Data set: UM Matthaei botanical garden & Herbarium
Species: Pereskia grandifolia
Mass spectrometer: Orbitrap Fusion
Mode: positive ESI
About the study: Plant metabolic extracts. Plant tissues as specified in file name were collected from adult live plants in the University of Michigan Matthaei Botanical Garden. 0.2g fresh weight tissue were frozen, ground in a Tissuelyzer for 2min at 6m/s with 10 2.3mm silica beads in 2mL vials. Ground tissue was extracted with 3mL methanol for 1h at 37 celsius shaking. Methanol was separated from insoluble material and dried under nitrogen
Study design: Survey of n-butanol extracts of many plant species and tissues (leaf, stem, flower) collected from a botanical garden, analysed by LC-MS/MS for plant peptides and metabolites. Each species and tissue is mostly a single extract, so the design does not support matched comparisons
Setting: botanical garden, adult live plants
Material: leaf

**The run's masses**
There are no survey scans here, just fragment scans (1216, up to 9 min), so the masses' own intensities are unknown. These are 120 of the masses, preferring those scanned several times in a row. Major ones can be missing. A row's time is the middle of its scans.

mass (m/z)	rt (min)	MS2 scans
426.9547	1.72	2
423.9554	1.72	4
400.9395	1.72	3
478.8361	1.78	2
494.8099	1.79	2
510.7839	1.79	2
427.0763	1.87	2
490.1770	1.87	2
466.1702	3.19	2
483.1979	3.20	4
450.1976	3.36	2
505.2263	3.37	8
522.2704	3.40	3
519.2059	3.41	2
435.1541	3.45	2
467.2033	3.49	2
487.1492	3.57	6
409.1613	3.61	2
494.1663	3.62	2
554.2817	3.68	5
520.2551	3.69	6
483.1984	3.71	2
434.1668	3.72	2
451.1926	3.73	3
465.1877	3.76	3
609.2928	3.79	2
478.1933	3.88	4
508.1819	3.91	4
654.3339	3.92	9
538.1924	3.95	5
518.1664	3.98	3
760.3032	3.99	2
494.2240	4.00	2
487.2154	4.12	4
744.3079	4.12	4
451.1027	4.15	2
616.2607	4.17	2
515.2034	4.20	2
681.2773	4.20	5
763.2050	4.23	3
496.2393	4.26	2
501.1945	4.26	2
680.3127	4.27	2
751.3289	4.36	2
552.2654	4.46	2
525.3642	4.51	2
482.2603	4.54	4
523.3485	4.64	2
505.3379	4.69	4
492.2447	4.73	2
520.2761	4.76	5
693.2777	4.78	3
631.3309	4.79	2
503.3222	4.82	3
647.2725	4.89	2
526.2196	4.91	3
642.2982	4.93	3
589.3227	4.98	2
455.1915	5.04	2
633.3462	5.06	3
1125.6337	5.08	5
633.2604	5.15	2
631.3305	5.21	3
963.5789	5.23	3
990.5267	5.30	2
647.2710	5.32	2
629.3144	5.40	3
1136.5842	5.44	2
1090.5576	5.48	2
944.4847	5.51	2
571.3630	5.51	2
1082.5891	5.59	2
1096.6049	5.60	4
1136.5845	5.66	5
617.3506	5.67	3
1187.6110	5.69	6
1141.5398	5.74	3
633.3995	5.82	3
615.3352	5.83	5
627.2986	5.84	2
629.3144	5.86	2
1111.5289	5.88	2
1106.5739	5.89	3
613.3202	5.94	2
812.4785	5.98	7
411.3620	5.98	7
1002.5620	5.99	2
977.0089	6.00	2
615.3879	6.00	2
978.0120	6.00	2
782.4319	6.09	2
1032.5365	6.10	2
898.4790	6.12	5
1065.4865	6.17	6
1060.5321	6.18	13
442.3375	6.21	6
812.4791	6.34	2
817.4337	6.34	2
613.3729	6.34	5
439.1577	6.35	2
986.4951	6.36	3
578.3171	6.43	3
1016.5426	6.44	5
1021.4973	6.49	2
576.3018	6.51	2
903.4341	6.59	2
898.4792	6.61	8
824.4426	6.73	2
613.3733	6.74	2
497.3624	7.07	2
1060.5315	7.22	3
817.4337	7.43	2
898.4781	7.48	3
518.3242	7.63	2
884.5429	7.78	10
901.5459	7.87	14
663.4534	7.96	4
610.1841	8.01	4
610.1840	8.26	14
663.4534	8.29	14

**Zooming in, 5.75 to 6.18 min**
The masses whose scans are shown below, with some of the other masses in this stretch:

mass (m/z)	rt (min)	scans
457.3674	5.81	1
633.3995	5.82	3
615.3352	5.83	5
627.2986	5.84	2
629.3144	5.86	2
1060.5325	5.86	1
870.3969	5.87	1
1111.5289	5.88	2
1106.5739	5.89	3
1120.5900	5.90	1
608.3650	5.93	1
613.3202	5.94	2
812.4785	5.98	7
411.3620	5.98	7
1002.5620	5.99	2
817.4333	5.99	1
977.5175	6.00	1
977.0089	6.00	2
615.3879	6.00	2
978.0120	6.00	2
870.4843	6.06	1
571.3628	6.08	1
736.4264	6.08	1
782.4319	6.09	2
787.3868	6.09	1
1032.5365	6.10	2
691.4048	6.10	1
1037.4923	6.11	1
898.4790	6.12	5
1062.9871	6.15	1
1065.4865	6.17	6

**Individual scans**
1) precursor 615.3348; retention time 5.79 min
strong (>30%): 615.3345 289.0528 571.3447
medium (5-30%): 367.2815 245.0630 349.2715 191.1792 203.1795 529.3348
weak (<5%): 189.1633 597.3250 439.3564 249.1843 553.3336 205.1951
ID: Likely formula C29H52O12 ([M+Na]+, ion C29H52NaO12+).
Assigned peaks: 615.3345: C29H52NaO12+ precursor | 571.3447: C28H52NaO10+ (loss of CO2) | 529.3348: C26H50NaO9+ (loss of C3H2O3) | 367.2815: C20H40NaO4+ | 349.2715: C20H38NaO3+ | 289.0528: C9H14NaO9+ | 245.0630: C8H14NaO7+ | 203.1795: C15H23+ | 191.1792: C14H23+

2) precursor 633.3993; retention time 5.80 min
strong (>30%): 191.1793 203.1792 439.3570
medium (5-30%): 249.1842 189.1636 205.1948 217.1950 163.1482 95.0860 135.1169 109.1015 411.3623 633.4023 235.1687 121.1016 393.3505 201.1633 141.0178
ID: Calenduloside E, CC1(C)CCC2(C(=O)O)CCC3(C)C(=CCC4C5(C)CCC(OC6OC(C(=O)O)C(O)C(O)C6O)C(C)(C)C5CCC43C)C2C1 or a close isomer (C36H56O9, [M+H]+).
Possible structures for C36H56O9 [M+H]+ (probability): Calenduloside E, CC1(C)CCC2(C(=O)O)CCC3(C)C(=CCC4C5(C)CCC(OC6OC(C(=O)O)C(O)C(O)C6O)C(C)(C)C5CCC43C)C2C1 (0.29) | CC1CCC2(C(=O)O)CCC3(C)C(=CCC4C5(C)CCC(OC(=O)C(O)C(O)C(O)C(O)C=O)C(C)(C)C5CCC43C)C2C1C (0.17) | other (0.54)
Assigned peaks: 633.4023: C36H57O9+ precursor | 439.3570: C30H47O2+ | 411.3623: C29H47O+ | 393.3505: C29H45+ | 249.1842: C16H25O2+ | 235.1687: C15H23O2+ | 217.1950: C16H25+ | 205.1948: C15H25+ | 203.1792: C15H23+ | 201.1633: C15H21+ | 191.1793: C14H23+ | 189.1636: C14H21+ | 163.1482: C12H19+ | 141.0178: C6H5O4+ | 135.1169: C10H15+ | 121.1016: C9H13+ | 109.1015: C8H13+ | 95.0860: C7H11+

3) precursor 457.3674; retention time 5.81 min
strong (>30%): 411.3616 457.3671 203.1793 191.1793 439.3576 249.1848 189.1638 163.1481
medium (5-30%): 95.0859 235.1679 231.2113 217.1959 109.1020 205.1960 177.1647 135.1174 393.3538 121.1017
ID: Likely formula C30H48O3 ([M+H]+, ion C30H49O3+). Class: Prenol lipids.
Assigned peaks: 457.3671: C30H49O3+ precursor | 439.3576: C30H47O2+ (loss of H2O) | 411.3616: C29H47O+ (loss of CH2O2) | 249.1848: C16H25O2+ | 231.2113: C17H27+ | 217.1959: C16H25+ | 205.1960: C15H25+ | 203.1793: C15H23+ | 191.1793: C14H23+ | 189.1638: C14H21+ | 177.1647: C13H21+ | 163.1481: C12H19+ | 135.1174: C10H15+ | 121.1017: C9H13+ | 109.1020: C8H13+ | 95.0859: C7H11+

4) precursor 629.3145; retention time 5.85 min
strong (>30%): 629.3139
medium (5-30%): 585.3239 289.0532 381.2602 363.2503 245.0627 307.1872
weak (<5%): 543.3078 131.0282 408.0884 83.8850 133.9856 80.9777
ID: Likely formula C29H50O13 ([M+Na]+, ion C29H50NaO13+).
Assigned peaks: 629.3139: C29H50NaO13+ precursor | 585.3239: C28H50NaO11+ (loss of CO2) | 381.2602: C20H38NaO5+ | 363.2503: C20H36NaO4+ | 307.1872: C16H28NaO4+ | 289.0532: C9H14NaO9+ | 245.0627: C8H14NaO7+

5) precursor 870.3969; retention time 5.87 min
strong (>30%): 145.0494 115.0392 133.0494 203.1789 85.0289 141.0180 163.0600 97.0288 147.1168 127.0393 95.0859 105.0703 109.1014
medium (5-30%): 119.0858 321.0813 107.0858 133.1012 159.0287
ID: Fragments with one fitting formula: 163.0600 C6H11O5+, 159.0287 C6H7O5+, 147.1168 C11H15+, 145.0494 C6H9O4+, 141.0180 C6H5O4+, 133.1012 C10H13+, 133.0494 C5H9O4+, 127.0393 C6H7O3+, 119.0858 C9H11+, 115.0392 C5H7O3+, 109.1014 C8H13+, 107.0858 C8H11+, 105.0703 C8H9+, 97.0288 C5H5O2+, 95.0859 C7H11+. Possible markers: 163.0600 (hexose oxonium). No confident formula. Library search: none.

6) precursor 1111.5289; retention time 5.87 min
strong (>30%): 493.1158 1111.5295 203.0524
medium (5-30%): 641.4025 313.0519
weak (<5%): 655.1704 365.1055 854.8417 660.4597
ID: Likely formula C53H84O23 ([M+Na]+, ion C53H84NaO23+). Class: Prenol lipids.
Possible structures for C53H84O23 [M+Na]+ (probability): CC1(C)CCC2(C(=O)OC3OC(CO)C(O)C(O)C3O)CCC3(C)C(=CCC4C5(C)CCC(OC6OC(C(=O)O)C(O)C(OC7OC(CO)C(O)C(O)C7O)C6OC6OC(CO)C(O)C6O)C(C)(C)C5CCC43C)C2C1 (0.13) | Kalopanax-Saponin F, CC1(C)CCC2(C(=O)OC3OC(CO)C(O)C(O)C3O)CCC3(C)C(=CCC4C5(C)CCC(OC6OC(C(=O)O)C(O)C(OC7OC(CO)C(O)C(O)C7O)C6OC6OCC(O)C(O)C6O)C(C)(C)C5CCC43C)C2C1 (0.11) | CC1(C)CCC2(C(=O)OC3OC(CO)C(O)C(O)C3O)CCC3(C)C(=CCC4C5(C)CCC(OC6OC(C(=O)O)C(O)C(OC7OCC(O)C(O)C7O)C6OC6OC(CO)C(O)C(O)C6O)C(C)(C)C5CCC43C)C2C1 (0.05) | Stipuleanoside r2, CC1(C)CCC2(C(=O)OC3OC(CO)C(O)C(O)C3O)CCC3(C)C(=CCC4C5(C)CCC(OC6OC(C(=O)O)C(OC7OC(CO)C(O)C7O)C(OC7OC(CO)C(O)C(O)C7O)C6O)C(C)(C)C5CCC43C)C2C1 (0.04) | other (0.67)
Assigned peaks: 1111.5295: C53H84NaO23+ precursor | 641.4025: C36H58NaO8+ | 493.1158: C17H26NaO15+ | 203.0524: C6H12NaO6+

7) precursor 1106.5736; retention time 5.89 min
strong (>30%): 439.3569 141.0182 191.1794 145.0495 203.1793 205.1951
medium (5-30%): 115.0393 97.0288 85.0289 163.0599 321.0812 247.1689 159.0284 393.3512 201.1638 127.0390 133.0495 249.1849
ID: Elutes with scan 6, and the two masses fit one molecule, C53H84O23, as [M+Na]+ there and [M+NH4]+ here. The ion is then C53H88NO23+.
Possible structures for C53H84O23 [M+NH4]+ (probability): CC1(C)CCC2(C(=O)OC3OC(CO)C(O)C(O)C3O)CCC3(C)C(=CCC4C5(C)CCC(OC6OC(C(=O)O)C(O)C(OC7OC(CO)C(O)C(O)C7O)C6OC6OC(CO)C(O)C6O)C(C)(C)C5CCC43C)C2C1 (0.07) | Kalopanax-Saponin F, CC1(C)CCC2(C(=O)OC3OC(CO)C(O)C(O)C3O)CCC3(C)C(=CCC4C5(C)CCC(OC6OC(C(=O)O)C(O)C(OC7OC(CO)C(O)C(O)C7O)C6OC6OCC(O)C(O)C6O)C(C)(C)C5CCC43C)C2C1 (0.05) | Tarasaponin IV, CC1(C)CCC2(C(=O)OC3OC(CO)C(O)C(O)C3O)CCC3(C)C(=CCC4C5(C)CCC(OC6OC(C(=O)O)C(OC7OC(CO)C(O)C7O)C(O)C6OC6OC(CO)C(O)C(O)C6O)C(C)(C)C5CCC43C)C2C1 (0.04) | other (0.84)
Assigned peaks: 439.3569: C30H47O2+ | 393.3512: C29H45+ | 321.0812: C12H17O10+ | 249.1849: C16H25O2+ | 247.1689: C16H23O2+ | 205.1951: C15H25+ | 203.1793: C15H23+ | 201.1638: C15H21+ | 191.1794: C14H23+ | 163.0599: C6H11O5+ | 159.0284: C6H7O5+ | 145.0495: C6H9O4+ | 141.0182: C6H5O4+ | 133.0495: C5H9O4+ | 127.0390: C6H7O3+ | 115.0393: C5H7O3+ | 97.0288: C5H5O2+ | 85.0289: C4H5O2+

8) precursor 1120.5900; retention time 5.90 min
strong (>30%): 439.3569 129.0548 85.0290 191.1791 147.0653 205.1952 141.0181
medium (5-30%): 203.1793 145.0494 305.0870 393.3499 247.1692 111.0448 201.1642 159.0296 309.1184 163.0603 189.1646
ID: Likely formula C54H86O23 ([M+NH4]+, ion C54H90NO23+). Class: Prenol lipids.
Possible structures for C54H86O23 [M+NH4]+ (probability): Cyaonoside A, CC1OC(OC2C(O)C(C(=O)O)OC(OC3CCC4(C)C(CCC5(C)C4CC=C4C6CC(C)(C)CCC6(C(=O)OC6OC(CO)C(O)C(O)C6O)CCC45C)C3(C)C)C2OC2OC(CO)C(O)C(O)C2O)C(O)C(O)C1O (0.21) | CC1OC(OC2C(OC3C(OC4CCC5(C)C(CCC6(C)C5CC=C5C7CC(C)(C)CCC7(C(=O)OC7OC(CO)C(O)C(O)C7O)CCC56C)C4(C)C)OC(C(=O)O)C(O)C3O)OC(CO)C(O)C2O)C(O)C(O)C1O (0.19) | CC1OC(OC2C(O)C(CO)OC(OC3C(OC4CCC5(C)C(CCC6(C)C5CC=C5C7CC(C)(C)CCC7(C(=O)OC7OC(CO)C(O)C(O)C7O)CCC56C)C4(C)C)OC(C(=O)O)C(O)C3O)C2O)C(O)C(O)C1O (0.09) | CC1OC(OC2C(CO)OC(OC(=O)C34CCC(C)(C)CC3C3=CCC5C6(C)CCC(OC7OC(C(=O)O)C(O)C(O)C7OC7OC(CO)C(O)C(O)C7O)C(C)(C)C6CCC5(C)C3(C)CC4)C(O)C2O)C(O)C(O)C1O (0.06) | other (0.45)
Assigned peaks: 439.3569: C30H47O2+ | 309.1184: C12H21O9+ | 305.0870: C12H17O9+ | 247.1692: C16H23O2+ | 205.1952: C15H25+ | 203.1793: C15H23+ | 201.1642: C15H21+ | 191.1791: C14H23+ | 189.1646: C14H21+ | 163.0603: C6H11O5+ | 159.0296: C6H7O5+ | 147.0653: C6H11O4+ | 145.0494: C6H9O4+ | 141.0181: C6H5O4+ | 129.0548: C6H9O3+ | 111.0448: C6H7O2+ | 85.0290: C4H5O2+

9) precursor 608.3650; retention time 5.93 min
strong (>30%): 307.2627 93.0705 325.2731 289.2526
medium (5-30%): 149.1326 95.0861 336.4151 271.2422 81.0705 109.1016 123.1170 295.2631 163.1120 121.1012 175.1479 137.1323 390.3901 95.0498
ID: Best ion formula, uncertain: C29H54NO12+.
Assigned peaks: 325.2731: C20H37O3+ | 307.2627: C20H35O2+ | 295.2631: C19H35O2+ | 289.2526: C20H33O+ | 271.2422: C20H31+ | 175.1479: C13H19+ | 163.1120: C11H15O+ | 149.1326: C11H17+ | 137.1323: C10H17+ | 123.1170: C9H15+ | 121.1012: C9H13+ | 109.1016: C8H13+ | 95.0861: C7H11+ | 95.0498: C6H7O+ | 93.0705: C7H9+ | 81.0705: C6H9+

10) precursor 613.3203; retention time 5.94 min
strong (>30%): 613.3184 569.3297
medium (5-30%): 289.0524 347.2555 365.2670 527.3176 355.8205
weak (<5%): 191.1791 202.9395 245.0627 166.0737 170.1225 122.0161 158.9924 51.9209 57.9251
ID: Likely formula C29H50O12 ([M+Na]+, ion C29H50NaO12+).
Assigned peaks: 613.3184: C29H50NaO12+ precursor | 569.3297: C28H50NaO10+ (loss of CO2) | 527.3176: C26H48NaO9+ (loss of C3H2O3) | 365.2670: C20H38NaO4+ | 347.2555: C20H36NaO3+ | 289.0524: C9H14NaO9+ | 245.0627: C8H14NaO7+ | 191.1791: C14H23+ | 158.9924: C5H3O6+

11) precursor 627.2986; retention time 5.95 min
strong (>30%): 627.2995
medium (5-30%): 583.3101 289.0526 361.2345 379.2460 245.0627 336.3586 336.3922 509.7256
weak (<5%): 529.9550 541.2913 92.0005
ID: Likely formula C29H48O13 ([M+Na]+, ion C29H48NaO13+). Class: Prenol lipids.
Assigned peaks: 627.2995: C29H48NaO13+ precursor | 583.3101: C28H48NaO11+ (loss of CO2) | 379.2460: C20H36NaO5+ | 361.2345: C20H34NaO4+ | 289.0526: C9H14NaO9+ | 245.0627: C8H14NaO7+

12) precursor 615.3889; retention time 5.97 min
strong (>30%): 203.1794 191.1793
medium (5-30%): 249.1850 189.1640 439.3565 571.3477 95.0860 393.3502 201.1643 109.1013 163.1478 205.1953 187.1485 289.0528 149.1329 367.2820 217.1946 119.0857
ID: Tentatively Calenduloside E, CC1(C)CCC2(C(=O)O)CCC3(C)C(=CCC4C5(C)CCC(OC6OC(C(=O)O)C(O)C(O)C6O)C(C)(C)C5CCC43C)C2C1 or a related isomer (C36H56O9, [M+H-H2O]+).
Assigned peaks: 439.3565: C30H47O2+ | 249.1850: C16H25O2+ | 217.1946: C16H25+ | 205.1953: C15H25+ | 203.1794: C15H23+ | 201.1643: C15H21+ | 191.1793: C14H23+ | 189.1640: C14H21+ | 187.1485: C14H19+ | 163.1478: C12H19+ | 149.1329: C11H17+ | 119.0857: C9H11+ | 109.1013: C8H13+ | 95.0860: C7H11+

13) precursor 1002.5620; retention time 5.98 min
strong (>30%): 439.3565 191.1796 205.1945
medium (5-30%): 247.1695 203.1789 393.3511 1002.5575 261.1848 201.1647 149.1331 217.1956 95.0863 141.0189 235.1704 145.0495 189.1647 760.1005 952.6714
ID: Tentatively CCOC(=O)C1OC(OC2CCC3(C)C(CCC4(C)C3CC=C3C5CC(C)(C)CCC5(C(=O)O)CCC34C)C2(C)C)C(OC2OC(CO)C(O)C(O)C2OC2OC(CO)C(O)C(O)C2O)C(O)C1O or a related isomer (C50H80O19, [M+NH4]+).
Assigned peaks: 1002.5575: C50H84NO19+ precursor | 439.3565: C30H47O2+ | 393.3511: C29H45+ | 261.1848: C17H25O2+ | 247.1695: C16H23O2+ | 217.1956: C16H25+ | 205.1945: C15H25+ | 203.1789: C15H23+ | 201.1647: C15H21+ | 191.1796: C14H23+ | 189.1647: C14H21+ | 149.1331: C11H17+ | 145.0495: C6H9O4+ | 141.0189: C6H5O4+ | 95.0863: C7H11+

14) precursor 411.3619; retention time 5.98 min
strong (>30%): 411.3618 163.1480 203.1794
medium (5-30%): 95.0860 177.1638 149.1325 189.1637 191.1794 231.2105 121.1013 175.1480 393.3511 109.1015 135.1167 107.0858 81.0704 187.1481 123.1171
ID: Ion formula C29H47O+; adduct and structure open. Class: Prenol lipids.
Assigned peaks: 411.3618: C29H47O+ precursor | 393.3511: C29H45+ (loss of H2O) | 231.2105: C17H27+ | 203.1794: C15H23+ | 191.1794: C14H23+ | 189.1637: C14H21+ | 187.1481: C14H19+ | 177.1638: C13H21+ | 175.1480: C13H19+ | 163.1480: C12H19+ | 149.1325: C11H17+ | 135.1167: C10H15+ | 123.1171: C9H15+ | 121.1013: C9H13+ | 109.1015: C8H13+ | 107.0858: C8H11+ | 95.0860: C7H11+ | 81.0704: C6H9+

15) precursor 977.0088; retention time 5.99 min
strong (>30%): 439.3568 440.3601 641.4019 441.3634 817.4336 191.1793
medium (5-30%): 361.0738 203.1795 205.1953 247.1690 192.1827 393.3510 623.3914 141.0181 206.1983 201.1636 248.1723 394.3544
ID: Fragments with one fitting formula: 141.0181 C6H5O4+. No confident formula. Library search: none.

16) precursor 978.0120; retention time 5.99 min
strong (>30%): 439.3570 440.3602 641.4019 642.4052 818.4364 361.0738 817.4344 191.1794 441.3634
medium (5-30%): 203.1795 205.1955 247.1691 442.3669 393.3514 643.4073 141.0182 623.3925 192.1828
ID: Fragments with one fitting formula: 141.0182 C6H5O4+. No confident formula. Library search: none.

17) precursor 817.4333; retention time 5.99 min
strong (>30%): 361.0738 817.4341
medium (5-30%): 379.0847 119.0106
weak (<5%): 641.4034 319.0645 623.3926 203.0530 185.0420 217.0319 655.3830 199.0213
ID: Likely formula C42H66O14 ([M+Na]+, ion C42H66NaO14+).
Possible structures for C42H66O14 [M+Na]+ (probability): Zingibroside R1, CC1(C)CCC2(C(=O)O)CCC3(C)C(=CCC4C5(C)CCC(OC6OC(C(=O)O)C(O)C(O)C6OC6OC(CO)C(O)C(O)C6O)C(C)(C)C5CCC43C)C2C1 (0.14) | Calendulaglycoside E, CC1(C)CCC2(C(=O)O)CCC3(C)C(=CCC4C5(C)CCC(OC6OC(C(=O)O)C(OC7OC(CO)C(O)C(O)C7O)C(O)C6O)C(C)(C)C5CCC43C)C2C1 (0.09) | CC1(C)CCC2(C(=O)O)CCC3(C)C(=CCC4C5(C)CCC(OC6OC(C(=O)O)C(O)C(OC7OC(CO)C(O)C(O)C7O)C6O)C(C)(C)C5CCC43C)C2C1 (0.08) | other (0.69)
Assigned peaks: 817.4341: C42H66NaO14+ precursor | 641.4034: C36H58NaO8+ | 379.0847: C12H20NaO12+ | 361.0738: C12H18NaO11+ | 319.0645: C10H16NaO10+ | 119.0106: C5H4NaO2+

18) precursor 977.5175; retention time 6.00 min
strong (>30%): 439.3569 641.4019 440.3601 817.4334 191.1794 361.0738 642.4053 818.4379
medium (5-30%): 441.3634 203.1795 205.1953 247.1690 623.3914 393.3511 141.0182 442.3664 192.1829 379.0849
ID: Best ion formula, uncertain: C47H78NO20+. The selected precursor is its M+1 isotope peak.

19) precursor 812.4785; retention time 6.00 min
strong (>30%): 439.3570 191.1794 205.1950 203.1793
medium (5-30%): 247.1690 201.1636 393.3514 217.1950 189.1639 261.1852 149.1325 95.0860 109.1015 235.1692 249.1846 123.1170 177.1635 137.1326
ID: Elutes with scan 17, and the two masses fit one molecule, C42H66O14, as [M+Na]+ there and [M+NH4]+ here. The ion is then C42H70NO14+.
Possible structures for C42H66O14 [M+NH4]+ (probability): Calendulaglycoside E, CC1(C)CCC2(C(=O)O)CCC3(C)C(=CCC4C5(C)CCC(OC6OC(C(=O)O)C(OC7OC(CO)C(O)C(O)C7O)C(O)C6O)C(C)(C)C5CCC43C)C2C1 (0.07) | CC1(C)CCC2(C(=O)O)CCC3(C)C(=CCC4C5(C)CCC(OC6OC(CO)C(O)C(O)C6OC6OC(C(=O)O)C(O)C(O)C6O)C(C)(C)C5CCC43C)C2C1 (0.04) | other (0.89)
Assigned peaks: 439.3570: C30H47O2+ | 393.3514: C29H45+ | 261.1852: C17H25O2+ | 249.1846: C16H25O2+ | 247.1690: C16H23O2+ | 235.1692: C15H23O2+ | 217.1950: C16H25+ | 205.1950: C15H25+ | 203.1793: C15H23+ | 201.1636: C15H21+ | 191.1794: C14H23+ | 189.1639: C14H21+ | 177.1635: C13H21+ | 149.1325: C11H17+ | 137.1326: C10H17+ | 123.1170: C9H15+ | 109.1015: C8H13+ | 95.0860: C7H11+

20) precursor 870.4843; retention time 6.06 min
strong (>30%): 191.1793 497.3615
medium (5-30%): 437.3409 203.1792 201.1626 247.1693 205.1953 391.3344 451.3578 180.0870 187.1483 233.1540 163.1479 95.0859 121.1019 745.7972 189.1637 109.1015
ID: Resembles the [M+NH4]+ spectrum of a known compound (COC(=O)C1(C)CCC2(C(=O)OC3OC(CO)C(O)C(O)C3O)CCC3(C)C(=CCC4C5(C)CCC(OC6OC(C(=O)O)C(O)C(O)C6O)C(C)(C)C5CCC43C)C2C1, m/z 856.4689); the precursor differs by +CH2. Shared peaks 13, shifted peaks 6. That gives C44H68O16 ([M+NH4]+). The link is tentative.
Assigned peaks: 497.3615: C32H49O4+ | 451.3578: C31H47O2+ | 437.3409: C30H45O2+ | 247.1693: C16H23O2+ | 233.1540: C15H21O2+ | 205.1953: C15H25+ | 203.1792: C15H23+ | 191.1793: C14H23+ | 189.1637: C14H21+ | 187.1483: C14H19+ | 180.0870: C6H14NO5+ | 163.1479: C12H19+ | 121.1019: C9H13+ | 109.1015: C8H13+ | 95.0859: C7H11+

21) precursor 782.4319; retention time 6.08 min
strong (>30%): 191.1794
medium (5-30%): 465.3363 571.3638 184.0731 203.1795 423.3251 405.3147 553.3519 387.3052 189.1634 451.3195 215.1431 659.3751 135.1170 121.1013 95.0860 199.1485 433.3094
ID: Likely formula C40H60O14 ([M+NH4]+, ion C40H64NO14+).
Assigned peaks: 571.3638: C34H51O7+ | 553.3519: C34H49O6+ | 465.3363: C31H45O3+ | 451.3195: C30H43O3+ | 433.3094: C30H41O2+ | 423.3251: C29H43O2+ | 405.3147: C29H41O+ | 387.3052: C29H39+ | 215.1431: C15H19O+ | 203.1795: C15H23+ | 199.1485: C15H19+ | 191.1794: C14H23+ | 189.1634: C14H21+ | 135.1170: C10H15+ | 121.1013: C9H13+ | 95.0860: C7H11+

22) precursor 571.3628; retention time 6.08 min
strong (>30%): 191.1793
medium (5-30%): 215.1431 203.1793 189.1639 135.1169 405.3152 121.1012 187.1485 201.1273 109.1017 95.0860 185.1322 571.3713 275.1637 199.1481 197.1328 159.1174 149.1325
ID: Likely formula C34H50O7 ([M+H]+, ion C34H51O7+). Class: Prenol lipids.
Assigned peaks: 405.3152: C29H41O+ | 275.1637: C17H23O3+ | 215.1431: C15H19O+ | 203.1793: C15H23+ | 201.1273: C14H17O+ | 199.1481: C15H19+ | 197.1328: C15H17+ | 191.1793: C14H23+ | 189.1639: C14H21+ | 187.1485: C14H19+ | 185.1322: C14H17+ | 159.1174: C12H15+ | 149.1325: C11H17+ | 135.1169: C10H15+ | 121.1012: C9H13+ | 109.1017: C8H13+ | 95.0860: C7H11+

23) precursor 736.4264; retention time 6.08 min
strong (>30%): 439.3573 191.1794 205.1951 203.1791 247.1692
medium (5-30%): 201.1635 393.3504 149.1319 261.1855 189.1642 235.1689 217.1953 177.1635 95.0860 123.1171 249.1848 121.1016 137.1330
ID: Likely formula C39H58O12 ([M+NH4]+, ion C39H62NO12+). Class: Prenol lipids.
Assigned peaks: 439.3573: C30H47O2+ | 393.3504: C29H45+ | 261.1855: C17H25O2+ | 249.1848: C16H25O2+ | 247.1692: C16H23O2+ | 235.1689: C15H23O2+ | 217.1953: C16H25+ | 205.1951: C15H25+ | 203.1791: C15H23+ | 201.1635: C15H21+ | 191.1794: C14H23+ | 189.1642: C14H21+ | 177.1635: C13H21+ | 149.1319: C11H17+ | 137.1330: C10H17+ | 123.1171: C9H15+ | 121.1016: C9H13+ | 95.0860: C7H11+

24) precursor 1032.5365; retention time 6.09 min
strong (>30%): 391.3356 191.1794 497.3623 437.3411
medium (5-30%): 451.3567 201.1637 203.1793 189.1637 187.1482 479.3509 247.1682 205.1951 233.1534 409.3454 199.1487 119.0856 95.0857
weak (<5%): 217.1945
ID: Likely formula C50H78O21 ([M+NH4]+, ion C50H82NO21+).
Assigned peaks: 497.3623: C32H49O4+ | 479.3509: C32H47O3+ | 451.3567: C31H47O2+ | 437.3411: C30H45O2+ | 409.3454: C29H45O+ | 391.3356: C29H43+ | 233.1534: C15H21O2+ | 217.1945: C16H25+ | 205.1951: C15H25+ | 203.1793: C15H23+ | 201.1637: C15H21+ | 199.1487: C15H19+ | 191.1794: C14H23+ | 189.1637: C14H21+ | 187.1482: C14H19+ | 119.0856: C9H11+ | 95.0857: C7H11+

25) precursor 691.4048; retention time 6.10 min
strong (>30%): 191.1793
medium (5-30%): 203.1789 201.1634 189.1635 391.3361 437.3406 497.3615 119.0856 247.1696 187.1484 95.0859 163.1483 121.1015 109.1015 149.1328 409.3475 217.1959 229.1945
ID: Likely formula C38H58O11 ([M+H]+, ion C38H59O11+).
Assigned peaks: 497.3615: C32H49O4+ | 437.3406: C30H45O2+ | 409.3475: C29H45O+ | 391.3361: C29H43+ | 247.1696: C16H23O2+ | 229.1945: C17H25+ | 217.1959: C16H25+ | 203.1789: C15H23+ | 201.1634: C15H21+ | 191.1793: C14H23+ | 189.1635: C14H21+ | 187.1484: C14H19+ | 163.1483: C12H19+ | 149.1328: C11H17+ | 121.1015: C9H13+ | 119.0856: C9H11+ | 109.1015: C8H13+ | 95.0859: C7H11+

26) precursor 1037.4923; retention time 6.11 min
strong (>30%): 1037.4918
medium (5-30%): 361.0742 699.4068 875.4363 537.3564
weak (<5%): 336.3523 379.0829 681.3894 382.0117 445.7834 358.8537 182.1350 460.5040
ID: Elutes with scan 24, and the two masses fit one molecule, C50H78O21, as [M+NH4]+ there and [M+Na]+ here. The ion is then C50H78NaO21+.
Assigned peaks: 1037.4918: C50H78NaO21+ precursor | 699.4068: C38H60NaO10+ | 681.3894: C29H61O17+ | 361.0742: C12H18NaO11+

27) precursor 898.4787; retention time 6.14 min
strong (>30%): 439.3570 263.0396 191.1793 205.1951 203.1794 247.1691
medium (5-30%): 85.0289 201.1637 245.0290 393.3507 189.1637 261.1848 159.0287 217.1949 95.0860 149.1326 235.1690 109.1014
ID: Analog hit: Zingibroside R1 | CC1(C)CCC2(C(=O)O)CCC3(C)C(=CCC4C5(C)CCC(OC6OC(C(=O)O)C(O)C(O)C6OC6OC(CO)C(O)C(O)C6O)C(C)(C)C5CCC43C)C2C1 | [M+NH4]+ | delta +86.0004 | +C3H2O3. (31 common, 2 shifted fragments) So [M+NH4]+ of C45H68O17. Treat the relationship as a lead only.
Assigned peaks: 439.3570: C30H47O2+ | 393.3507: C29H45+ | 261.1848: C17H25O2+ | 247.1691: C16H23O2+ | 245.0290: C9H9O8+ | 235.1690: C15H23O2+ | 217.1949: C16H25+ | 205.1951: C15H25+ | 203.1794: C15H23+ | 201.1637: C15H21+ | 191.1793: C14H23+ | 189.1637: C14H21+ | 159.0287: C6H7O5+ | 149.1326: C11H17+ | 109.1014: C8H13+ | 95.0860: C7H11+ | 85.0289: C4H5O2+

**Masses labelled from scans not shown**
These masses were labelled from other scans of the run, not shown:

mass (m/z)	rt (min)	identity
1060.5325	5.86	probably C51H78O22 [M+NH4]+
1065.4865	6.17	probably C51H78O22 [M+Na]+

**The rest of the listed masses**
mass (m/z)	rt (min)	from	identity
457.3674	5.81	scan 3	probably C30H48O3 [M+H]+
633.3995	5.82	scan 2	Calenduloside E or an isomer, C36H56O9 [M+H]+
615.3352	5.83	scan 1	probably C29H52O12 [M+Na]+
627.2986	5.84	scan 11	probably C29H48O13 [M+Na]+
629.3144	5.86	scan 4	probably C29H50O13 [M+Na]+
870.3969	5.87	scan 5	not assigned
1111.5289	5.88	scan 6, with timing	probably [M+Na]+ of the molecule that gives 1106.5739 (C53H84O23)
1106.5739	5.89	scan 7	probably C53H84O23 [M+NH4]+
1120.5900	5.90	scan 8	probably C54H86O23 [M+NH4]+
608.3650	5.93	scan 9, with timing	probably [M+NH4]+ of the molecule that gives 613.3202 (C29H50O12)
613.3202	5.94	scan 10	probably C29H50O12 [M+Na]+
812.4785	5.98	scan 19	probably C42H66O14 [M+NH4]+
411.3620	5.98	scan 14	C29H47O+
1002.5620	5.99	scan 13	tentatively CCOC(=O)C1OC(OC2CCC3(C)C(CCC4(C)C3CC=C3C5CC(C)(C)CCC5(C(=O)O)CCC34C)C2(C)C)C(OC2OC(CO)C(O)C(O)C2OC2OC(CO)C(O)C(O)C2O)C(O)C1O or an isomer, C50H80O19 [M+NH4]+
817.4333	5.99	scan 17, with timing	probably [M+Na]+ of the molecule that gives 812.4785 (C42H66O14)
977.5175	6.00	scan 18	perhaps an isotope peak of C47H78NO20+
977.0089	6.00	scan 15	not assigned
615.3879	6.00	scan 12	tentatively Calenduloside E or an isomer, C36H56O9 [M+H-H2O]+
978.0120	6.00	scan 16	not assigned
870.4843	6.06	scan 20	probably C44H68O16 [M+NH4]+
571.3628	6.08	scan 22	probably C34H50O7 [M+H]+
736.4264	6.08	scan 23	probably C39H58O12 [M+NH4]+
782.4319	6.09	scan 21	probably C40H60O14 [M+NH4]+
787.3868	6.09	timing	probably [M+Na]+ of the molecule that gives 782.4319 (C40H60O14)
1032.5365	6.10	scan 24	probably C50H78O21 [M+NH4]+
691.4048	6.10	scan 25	probably C38H58O11 [M+H]+
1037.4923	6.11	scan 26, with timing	probably [M+Na]+ of the molecule that gives 1032.5365 (C50H78O21)
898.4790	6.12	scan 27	probably C45H68O17 [M+NH4]+
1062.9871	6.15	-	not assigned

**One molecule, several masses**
- At 5.89 min, 2 masses probably come from one molecule, C53H84O23: 1106.5739 [M+NH4]+ and 1111.5289 [M+Na]+.
- At 5.94 min, 2 masses probably come from one molecule, C29H50O12: 613.3202 [M+Na]+ and 608.3650 [M+NH4]+.
- At 5.98 min, 2 masses probably come from one molecule, C42H66O14: 812.4785 [M+NH4]+ and 817.4333 [M+Na]+.
- At 6.09 min, 2 masses probably come from one molecule, C40H60O14: 782.4319 [M+NH4]+ and 787.3868 [M+Na]+.
- At 6.10 min, 2 masses probably come from one molecule, C50H78O21: 1032.5365 [M+NH4]+ and 1037.4923 [M+Na]+.